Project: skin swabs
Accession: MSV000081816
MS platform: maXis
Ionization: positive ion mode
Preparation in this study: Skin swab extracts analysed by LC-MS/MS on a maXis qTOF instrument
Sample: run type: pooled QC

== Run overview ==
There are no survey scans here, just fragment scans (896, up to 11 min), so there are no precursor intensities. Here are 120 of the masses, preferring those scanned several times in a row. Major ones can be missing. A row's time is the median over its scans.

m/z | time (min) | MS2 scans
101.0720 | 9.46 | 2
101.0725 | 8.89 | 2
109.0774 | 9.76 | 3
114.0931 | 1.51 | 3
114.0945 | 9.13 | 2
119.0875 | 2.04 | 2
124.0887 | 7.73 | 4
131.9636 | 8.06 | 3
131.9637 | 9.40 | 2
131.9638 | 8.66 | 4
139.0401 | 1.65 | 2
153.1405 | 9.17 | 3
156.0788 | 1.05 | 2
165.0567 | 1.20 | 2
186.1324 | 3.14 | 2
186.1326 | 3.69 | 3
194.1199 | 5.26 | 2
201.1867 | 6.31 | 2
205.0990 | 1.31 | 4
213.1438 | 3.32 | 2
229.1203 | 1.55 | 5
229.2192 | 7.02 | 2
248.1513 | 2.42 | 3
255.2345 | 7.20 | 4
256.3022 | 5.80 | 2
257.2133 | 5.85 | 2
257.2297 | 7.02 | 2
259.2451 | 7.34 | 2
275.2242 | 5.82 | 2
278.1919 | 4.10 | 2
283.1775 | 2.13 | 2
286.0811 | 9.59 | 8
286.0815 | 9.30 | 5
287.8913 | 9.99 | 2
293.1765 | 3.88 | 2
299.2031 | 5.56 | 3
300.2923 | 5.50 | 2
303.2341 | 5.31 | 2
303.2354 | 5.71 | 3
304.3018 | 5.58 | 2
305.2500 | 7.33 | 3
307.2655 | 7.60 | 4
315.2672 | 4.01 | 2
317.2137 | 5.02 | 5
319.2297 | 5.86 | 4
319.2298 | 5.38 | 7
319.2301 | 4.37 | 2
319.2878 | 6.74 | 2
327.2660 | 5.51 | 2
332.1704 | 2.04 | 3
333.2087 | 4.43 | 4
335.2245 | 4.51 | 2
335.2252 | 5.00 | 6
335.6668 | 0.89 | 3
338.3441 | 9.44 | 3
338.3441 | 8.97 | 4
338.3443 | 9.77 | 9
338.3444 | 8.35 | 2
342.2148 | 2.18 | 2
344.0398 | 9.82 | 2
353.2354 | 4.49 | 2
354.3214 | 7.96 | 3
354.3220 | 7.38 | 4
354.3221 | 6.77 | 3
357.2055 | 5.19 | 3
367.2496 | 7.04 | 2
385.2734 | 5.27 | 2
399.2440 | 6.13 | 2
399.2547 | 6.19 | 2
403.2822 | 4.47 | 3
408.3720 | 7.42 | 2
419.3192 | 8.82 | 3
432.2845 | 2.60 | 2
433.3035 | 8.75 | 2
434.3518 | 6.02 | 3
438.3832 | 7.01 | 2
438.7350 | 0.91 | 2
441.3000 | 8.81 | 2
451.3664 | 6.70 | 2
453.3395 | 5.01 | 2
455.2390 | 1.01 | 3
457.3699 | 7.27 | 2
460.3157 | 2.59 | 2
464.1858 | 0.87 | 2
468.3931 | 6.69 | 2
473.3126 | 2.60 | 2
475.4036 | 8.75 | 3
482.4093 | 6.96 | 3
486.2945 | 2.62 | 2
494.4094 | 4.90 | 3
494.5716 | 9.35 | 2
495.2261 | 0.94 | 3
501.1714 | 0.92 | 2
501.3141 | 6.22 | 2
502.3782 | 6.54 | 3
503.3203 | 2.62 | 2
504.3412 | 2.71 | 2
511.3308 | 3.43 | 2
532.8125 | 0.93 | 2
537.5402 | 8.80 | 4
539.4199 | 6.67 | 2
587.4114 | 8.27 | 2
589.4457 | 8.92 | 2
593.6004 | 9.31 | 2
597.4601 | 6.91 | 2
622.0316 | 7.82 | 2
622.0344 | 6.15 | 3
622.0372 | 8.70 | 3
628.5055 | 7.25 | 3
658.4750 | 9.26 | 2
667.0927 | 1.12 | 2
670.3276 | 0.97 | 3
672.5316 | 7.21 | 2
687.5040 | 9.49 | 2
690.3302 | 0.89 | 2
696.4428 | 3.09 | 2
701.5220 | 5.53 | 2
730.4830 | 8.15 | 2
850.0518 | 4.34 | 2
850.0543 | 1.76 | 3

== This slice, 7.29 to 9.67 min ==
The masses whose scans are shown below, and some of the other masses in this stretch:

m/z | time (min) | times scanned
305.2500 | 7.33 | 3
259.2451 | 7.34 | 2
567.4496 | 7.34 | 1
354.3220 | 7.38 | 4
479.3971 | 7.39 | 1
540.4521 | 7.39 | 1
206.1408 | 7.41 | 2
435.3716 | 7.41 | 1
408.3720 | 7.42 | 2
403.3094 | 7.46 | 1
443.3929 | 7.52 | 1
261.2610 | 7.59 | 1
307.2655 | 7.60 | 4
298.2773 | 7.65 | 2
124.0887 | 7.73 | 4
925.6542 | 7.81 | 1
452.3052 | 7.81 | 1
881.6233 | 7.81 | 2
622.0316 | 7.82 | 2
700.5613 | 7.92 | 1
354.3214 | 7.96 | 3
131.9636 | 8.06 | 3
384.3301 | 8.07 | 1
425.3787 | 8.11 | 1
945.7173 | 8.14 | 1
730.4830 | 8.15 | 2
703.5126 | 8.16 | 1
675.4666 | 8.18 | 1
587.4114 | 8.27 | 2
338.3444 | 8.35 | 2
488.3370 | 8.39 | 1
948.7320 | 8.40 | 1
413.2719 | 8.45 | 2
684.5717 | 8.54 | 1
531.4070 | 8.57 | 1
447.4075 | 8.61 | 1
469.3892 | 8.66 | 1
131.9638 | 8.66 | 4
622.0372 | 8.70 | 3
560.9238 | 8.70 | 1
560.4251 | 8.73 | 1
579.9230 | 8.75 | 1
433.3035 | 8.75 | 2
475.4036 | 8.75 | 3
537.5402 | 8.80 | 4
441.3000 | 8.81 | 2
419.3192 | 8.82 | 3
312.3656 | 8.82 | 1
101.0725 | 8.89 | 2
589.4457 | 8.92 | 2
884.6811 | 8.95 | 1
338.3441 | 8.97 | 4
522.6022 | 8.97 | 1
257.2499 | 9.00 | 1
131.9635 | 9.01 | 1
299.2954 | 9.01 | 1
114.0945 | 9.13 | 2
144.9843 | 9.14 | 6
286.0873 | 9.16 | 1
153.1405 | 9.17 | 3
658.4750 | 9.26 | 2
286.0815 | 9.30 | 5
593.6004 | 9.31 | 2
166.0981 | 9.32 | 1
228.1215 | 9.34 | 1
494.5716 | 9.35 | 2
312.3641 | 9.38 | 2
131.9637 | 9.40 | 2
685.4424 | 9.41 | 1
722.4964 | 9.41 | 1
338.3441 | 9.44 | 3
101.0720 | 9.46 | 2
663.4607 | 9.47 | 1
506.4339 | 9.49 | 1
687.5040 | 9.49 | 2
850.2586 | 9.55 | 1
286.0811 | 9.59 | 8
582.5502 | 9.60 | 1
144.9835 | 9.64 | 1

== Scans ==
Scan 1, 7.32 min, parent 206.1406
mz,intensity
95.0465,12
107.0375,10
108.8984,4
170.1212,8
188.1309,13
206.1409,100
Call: Best ion formula, uncertain: C9H20NO4+.

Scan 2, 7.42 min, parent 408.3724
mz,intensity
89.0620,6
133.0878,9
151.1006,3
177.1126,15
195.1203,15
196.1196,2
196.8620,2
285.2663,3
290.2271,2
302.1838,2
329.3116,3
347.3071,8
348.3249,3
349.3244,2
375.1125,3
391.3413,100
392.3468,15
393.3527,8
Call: Ion C22H50NO5+, likely [M+NH4]+ of C22H46O5; structure open. This scan alone may not settle the call. Estimated probability 0.86.
Ranked candidates for C22H46O5 [M+NH4]+:
2-[2-[2-(2-tetradecoxyethoxy)ethoxy]ethoxy]ethanol, CCCCCCCCCCCCCCOCCOCCOCCOCCO: 0.37
other: 0.63
Peaks:
391.3413: C22H47O5+
195.1203: C8H19O5+

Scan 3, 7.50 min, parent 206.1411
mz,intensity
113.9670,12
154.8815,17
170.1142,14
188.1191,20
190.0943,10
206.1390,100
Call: Best ion formula, uncertain: C9H20NO4+. This scan alone may not settle the call.

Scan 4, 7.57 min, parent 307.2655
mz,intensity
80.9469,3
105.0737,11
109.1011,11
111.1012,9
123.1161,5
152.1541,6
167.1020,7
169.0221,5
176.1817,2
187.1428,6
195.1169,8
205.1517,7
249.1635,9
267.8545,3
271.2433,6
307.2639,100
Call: Best ion formula, uncertain: C20H35O2+. This scan alone may not settle the call.

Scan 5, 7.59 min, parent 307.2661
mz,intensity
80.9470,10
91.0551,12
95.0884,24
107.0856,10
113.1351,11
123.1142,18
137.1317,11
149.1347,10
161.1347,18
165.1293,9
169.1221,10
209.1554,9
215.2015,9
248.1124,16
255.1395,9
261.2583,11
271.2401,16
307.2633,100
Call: Composition C20H35O2+; not identified further. This scan alone may not settle the call.

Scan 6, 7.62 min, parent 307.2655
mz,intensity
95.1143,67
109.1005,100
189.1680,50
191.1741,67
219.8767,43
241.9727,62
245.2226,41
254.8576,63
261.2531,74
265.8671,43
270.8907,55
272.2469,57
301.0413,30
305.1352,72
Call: Best ion formula, uncertain: C20H35O2+. This scan alone may not settle the call. Some main peaks are unassigned, so the spectrum may be mixed.

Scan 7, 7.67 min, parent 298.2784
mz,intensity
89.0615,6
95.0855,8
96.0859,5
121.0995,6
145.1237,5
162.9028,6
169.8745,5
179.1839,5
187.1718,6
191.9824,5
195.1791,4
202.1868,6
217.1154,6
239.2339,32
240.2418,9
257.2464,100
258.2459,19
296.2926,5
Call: Small ions: 145.1237 C8H17O2+, 89.0615 C4H9O2+. No confident formula. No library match.

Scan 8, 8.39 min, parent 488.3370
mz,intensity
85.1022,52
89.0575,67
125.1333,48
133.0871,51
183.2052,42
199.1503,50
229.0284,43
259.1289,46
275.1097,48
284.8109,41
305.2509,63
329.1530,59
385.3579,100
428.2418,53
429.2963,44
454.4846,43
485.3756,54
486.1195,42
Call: Small ions: 125.1333 C9H17+, 85.1022 C6H13+. No confident formula. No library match.

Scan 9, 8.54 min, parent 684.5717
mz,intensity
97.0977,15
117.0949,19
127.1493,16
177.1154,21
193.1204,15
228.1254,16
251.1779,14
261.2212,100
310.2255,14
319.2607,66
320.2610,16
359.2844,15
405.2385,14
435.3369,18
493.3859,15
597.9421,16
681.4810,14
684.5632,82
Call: Small ions: 127.1493 C9H19+. No confident formula. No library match.

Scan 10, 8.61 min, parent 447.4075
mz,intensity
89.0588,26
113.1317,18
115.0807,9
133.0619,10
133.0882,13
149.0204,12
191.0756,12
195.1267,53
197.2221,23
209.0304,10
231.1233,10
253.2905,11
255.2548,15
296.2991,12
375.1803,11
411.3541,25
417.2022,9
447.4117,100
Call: Small ions: 113.1317 C8H17+, 89.0588 C4H9O2+. No confident formula. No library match.

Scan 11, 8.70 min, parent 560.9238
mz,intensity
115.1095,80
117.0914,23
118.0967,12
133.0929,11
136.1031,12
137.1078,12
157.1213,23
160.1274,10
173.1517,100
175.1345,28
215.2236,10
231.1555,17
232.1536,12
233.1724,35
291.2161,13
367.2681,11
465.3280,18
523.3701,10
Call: Small ions: 137.1078 C8H13N2+, 118.0967 C4H12N3O+. No confident formula. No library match.

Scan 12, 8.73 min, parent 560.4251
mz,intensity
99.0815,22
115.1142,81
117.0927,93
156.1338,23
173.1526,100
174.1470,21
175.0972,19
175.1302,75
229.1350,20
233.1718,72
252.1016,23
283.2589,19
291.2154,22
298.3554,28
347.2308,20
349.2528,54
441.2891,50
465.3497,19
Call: Small ions: 117.0927 C6H13O2+. No confident formula. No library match.

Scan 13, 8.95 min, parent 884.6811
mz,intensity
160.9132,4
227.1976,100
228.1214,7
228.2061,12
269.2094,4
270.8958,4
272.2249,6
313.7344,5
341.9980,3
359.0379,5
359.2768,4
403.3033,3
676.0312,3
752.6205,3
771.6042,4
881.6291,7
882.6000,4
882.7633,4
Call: Best ion formula, uncertain: C50H94NO11+. Estimated probability 0.60.
Peaks:
272.2249: C15H30NO3+
269.2094: C16H29O3+
228.1214: C11H18NO4+
227.1976: C14H27O2+

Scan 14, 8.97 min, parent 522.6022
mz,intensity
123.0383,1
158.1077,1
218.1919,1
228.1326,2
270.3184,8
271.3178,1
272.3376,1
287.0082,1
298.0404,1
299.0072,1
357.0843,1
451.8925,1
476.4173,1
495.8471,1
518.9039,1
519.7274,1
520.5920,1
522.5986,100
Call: Best ion formula, uncertain: C36H76N+. This scan alone may not settle the call.

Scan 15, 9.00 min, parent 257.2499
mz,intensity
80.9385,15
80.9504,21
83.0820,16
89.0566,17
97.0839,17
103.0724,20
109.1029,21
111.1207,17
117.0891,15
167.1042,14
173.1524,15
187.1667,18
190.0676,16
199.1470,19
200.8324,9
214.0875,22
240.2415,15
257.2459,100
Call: Best ion formula, uncertain: C16H33O2+. This scan alone may not settle the call. Some main peaks are unassigned, so the spectrum may be mixed.

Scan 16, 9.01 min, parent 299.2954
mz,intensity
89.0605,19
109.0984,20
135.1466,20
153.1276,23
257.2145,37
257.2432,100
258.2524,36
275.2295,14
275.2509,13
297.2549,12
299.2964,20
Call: Best ion formula, uncertain: C19H39O2+.

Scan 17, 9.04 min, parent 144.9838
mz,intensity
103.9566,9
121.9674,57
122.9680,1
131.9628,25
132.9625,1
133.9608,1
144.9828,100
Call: Best ion formula, uncertain: C5H2N2NaS+.

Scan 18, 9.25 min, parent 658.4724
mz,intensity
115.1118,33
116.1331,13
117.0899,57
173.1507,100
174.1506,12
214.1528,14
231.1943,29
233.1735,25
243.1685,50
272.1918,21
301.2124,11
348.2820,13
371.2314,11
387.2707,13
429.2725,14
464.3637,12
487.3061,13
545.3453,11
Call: Small ions: 174.1506 C9H20NO2+. No confident formula. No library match.

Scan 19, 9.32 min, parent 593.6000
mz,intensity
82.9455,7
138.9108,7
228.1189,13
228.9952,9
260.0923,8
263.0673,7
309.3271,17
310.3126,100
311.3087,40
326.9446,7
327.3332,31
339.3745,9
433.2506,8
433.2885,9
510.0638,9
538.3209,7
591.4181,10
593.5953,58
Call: Best ion formula, uncertain: C38H77N2O2+. Estimated probability 0.58.
Ranked candidates for C38H76N2O2 [M+H]+:
CCCCCCCCCCCCCCCCCC(=O)NCCNC(=O)CCCCCCCCCCCCCCCCC: 0.44
other: 0.56
Peaks:
593.5953: C38H77N2O2+ (precursor)
339.3745: C22H47N2+
327.3332: C20H43N2O+
311.3087: C19H39N2O+
310.3126: C20H40NO+
309.3271: C20H41N2+

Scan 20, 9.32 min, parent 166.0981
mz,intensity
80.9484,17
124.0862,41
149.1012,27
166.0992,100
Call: Composition C8H12N3O+; not identified further. This scan alone may not settle the call.

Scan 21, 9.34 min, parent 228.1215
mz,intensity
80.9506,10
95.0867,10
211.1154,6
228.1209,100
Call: Ion C9H19NNaO4+, likely [M+Na]+ of C9H19NO4; structure open. Another ion of the same compound would help confirm this. Estimated probability 0.82.
Peaks:
228.1209: C9H19NNaO4+ (precursor)
95.0867: C7H11+

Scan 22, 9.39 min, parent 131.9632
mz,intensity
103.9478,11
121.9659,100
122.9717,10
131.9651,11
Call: Likely inorganic or metal-containing ion. This scan alone may not settle the call. Estimated probability 0.76.

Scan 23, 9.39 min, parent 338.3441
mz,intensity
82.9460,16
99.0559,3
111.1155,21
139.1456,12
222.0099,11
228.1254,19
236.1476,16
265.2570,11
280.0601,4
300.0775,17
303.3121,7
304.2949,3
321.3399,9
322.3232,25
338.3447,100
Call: Composition C22H44NO+; not identified further. This scan alone may not settle the call.

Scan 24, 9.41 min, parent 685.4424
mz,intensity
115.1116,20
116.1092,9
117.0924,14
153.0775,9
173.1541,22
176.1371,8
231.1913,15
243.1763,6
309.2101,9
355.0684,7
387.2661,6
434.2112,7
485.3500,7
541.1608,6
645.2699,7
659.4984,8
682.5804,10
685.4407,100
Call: Best ion formula, uncertain: C42H63NaO4P+. Another ion of the same compound would help confirm this.

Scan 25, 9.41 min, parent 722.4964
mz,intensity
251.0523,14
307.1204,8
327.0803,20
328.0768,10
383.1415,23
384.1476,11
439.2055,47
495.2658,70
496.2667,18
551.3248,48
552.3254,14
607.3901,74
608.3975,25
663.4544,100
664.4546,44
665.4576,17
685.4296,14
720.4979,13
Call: Best ion formula, uncertain: C44H69NO5P+. Estimated probability 0.58.
Peaks:
664.4546: C41H63NO4P+
663.4544: C42H64O4P+
607.3901: C38H56O4P+
551.3248: C34H48O4P+
495.2658: C30H40O4P+
439.2055: C26H32O4P+

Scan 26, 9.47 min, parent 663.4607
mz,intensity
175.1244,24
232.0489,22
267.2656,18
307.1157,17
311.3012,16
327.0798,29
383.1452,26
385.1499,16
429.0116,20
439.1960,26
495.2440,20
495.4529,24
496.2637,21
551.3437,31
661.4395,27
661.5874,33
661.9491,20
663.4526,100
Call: Best ion formula, uncertain: C42H64O4P+. This scan alone may not settle the call. Some main peaks are unassigned, so the spectrum may be mixed.

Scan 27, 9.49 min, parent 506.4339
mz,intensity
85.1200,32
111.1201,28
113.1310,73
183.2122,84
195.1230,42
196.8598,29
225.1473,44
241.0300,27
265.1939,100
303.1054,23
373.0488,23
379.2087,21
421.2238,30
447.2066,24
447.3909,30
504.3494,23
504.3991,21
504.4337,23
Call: Small ions: 113.1310 C8H17+. Tentative formulas, best first: C28H61NO4P+ 0.49. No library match.

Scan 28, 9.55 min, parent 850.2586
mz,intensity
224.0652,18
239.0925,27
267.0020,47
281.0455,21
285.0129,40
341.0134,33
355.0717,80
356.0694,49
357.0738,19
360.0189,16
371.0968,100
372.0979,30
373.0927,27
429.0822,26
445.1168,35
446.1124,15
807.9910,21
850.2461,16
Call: Likely siloxane background ion. This scan alone may not settle the call. Estimated probability 0.85.

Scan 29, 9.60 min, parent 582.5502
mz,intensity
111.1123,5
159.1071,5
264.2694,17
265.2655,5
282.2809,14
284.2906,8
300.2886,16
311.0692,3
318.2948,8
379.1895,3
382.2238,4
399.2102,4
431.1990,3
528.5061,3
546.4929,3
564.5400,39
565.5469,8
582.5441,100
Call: A weak lead: Cer 36:1;O3, C36H71NO4, [M+H]+. Estimated probability 0.58.
Peaks:
582.5441: C36H72NO4+ (precursor)
564.5400: C36H70NO3+
300.2886: C18H38NO2+
282.2809: C18H36NO+
264.2694: C18H34N+

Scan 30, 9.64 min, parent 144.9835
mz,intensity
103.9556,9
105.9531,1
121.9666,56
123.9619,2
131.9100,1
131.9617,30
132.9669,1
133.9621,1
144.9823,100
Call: Best ion formula, uncertain: C5H2N2NaS+. This scan alone may not settle the call.

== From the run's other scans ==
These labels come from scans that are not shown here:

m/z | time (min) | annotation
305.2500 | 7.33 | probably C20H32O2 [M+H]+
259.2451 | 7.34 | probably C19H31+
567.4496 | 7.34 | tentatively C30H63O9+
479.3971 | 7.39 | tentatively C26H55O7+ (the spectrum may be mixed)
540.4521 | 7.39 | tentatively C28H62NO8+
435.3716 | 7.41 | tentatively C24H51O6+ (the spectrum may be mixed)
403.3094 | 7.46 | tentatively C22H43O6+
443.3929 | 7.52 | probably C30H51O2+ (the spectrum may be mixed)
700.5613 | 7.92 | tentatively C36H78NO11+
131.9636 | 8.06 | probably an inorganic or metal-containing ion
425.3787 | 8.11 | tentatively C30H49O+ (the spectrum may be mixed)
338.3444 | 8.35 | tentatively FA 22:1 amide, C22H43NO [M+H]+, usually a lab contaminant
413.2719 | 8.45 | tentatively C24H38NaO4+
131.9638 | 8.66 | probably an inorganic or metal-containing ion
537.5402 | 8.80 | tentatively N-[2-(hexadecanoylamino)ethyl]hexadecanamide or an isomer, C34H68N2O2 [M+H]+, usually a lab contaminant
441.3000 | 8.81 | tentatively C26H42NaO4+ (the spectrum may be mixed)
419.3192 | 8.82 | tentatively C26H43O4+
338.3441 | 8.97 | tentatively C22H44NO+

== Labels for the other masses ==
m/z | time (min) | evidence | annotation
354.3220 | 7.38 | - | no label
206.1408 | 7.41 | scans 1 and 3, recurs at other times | tentatively C9H20NO4+ (perhaps background, or a peak's tail)
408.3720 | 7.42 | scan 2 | probably C22H46O5 [M+NH4]+
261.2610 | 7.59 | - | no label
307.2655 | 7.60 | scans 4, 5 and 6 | tentatively C20H35O2+
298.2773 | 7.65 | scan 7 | no label
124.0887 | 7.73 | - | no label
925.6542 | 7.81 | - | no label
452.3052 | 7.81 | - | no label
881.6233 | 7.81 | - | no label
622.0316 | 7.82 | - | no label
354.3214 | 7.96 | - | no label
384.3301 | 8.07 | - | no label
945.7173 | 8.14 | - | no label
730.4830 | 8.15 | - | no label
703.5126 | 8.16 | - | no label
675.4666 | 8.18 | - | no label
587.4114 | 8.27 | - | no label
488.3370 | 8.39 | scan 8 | no label
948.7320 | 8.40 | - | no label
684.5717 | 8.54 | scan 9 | no label
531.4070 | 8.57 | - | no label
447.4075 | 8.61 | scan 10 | no label
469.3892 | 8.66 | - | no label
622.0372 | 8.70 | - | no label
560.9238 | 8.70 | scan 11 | no label
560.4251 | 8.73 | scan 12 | no label
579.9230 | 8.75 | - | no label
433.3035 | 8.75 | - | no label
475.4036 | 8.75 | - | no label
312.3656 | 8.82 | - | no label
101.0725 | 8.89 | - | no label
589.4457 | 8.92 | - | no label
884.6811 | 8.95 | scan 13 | tentatively C50H94NO11+
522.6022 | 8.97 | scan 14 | tentatively C36H76N+
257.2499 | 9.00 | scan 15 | tentatively C16H33O2+ (the spectrum may be mixed)
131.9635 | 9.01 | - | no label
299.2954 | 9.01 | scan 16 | tentatively C19H39O2+
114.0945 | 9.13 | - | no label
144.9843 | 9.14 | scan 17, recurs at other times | tentatively C5H2N2NaS+ (perhaps background, or a peak's tail)
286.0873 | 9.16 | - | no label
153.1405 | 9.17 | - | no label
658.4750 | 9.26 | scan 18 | no label
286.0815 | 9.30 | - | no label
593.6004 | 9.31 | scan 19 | tentatively C38H77N2O2+
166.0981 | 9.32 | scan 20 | probably C8H12N3O+
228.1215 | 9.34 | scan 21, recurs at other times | probably C9H19NO4 [M+Na]+ (perhaps background, or a peak's tail)
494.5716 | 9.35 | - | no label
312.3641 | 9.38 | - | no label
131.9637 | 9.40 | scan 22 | probably an inorganic or metal-containing ion
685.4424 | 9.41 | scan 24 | tentatively C42H63NaO4P+
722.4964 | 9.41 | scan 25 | tentatively C44H69NO5P+
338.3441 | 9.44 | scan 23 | probably C22H44NO+
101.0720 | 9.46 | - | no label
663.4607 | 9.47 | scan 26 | tentatively C42H64O4P+ (the spectrum may be mixed)
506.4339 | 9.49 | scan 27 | no label
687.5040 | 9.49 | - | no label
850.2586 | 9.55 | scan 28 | probably a siloxane background ion
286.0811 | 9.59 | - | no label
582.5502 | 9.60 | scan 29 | tentatively Cer 36:1;O3, C36H71NO4 [M+H]+
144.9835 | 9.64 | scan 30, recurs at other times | tentatively C5H2N2NaS+ (perhaps background, or a peak's tail)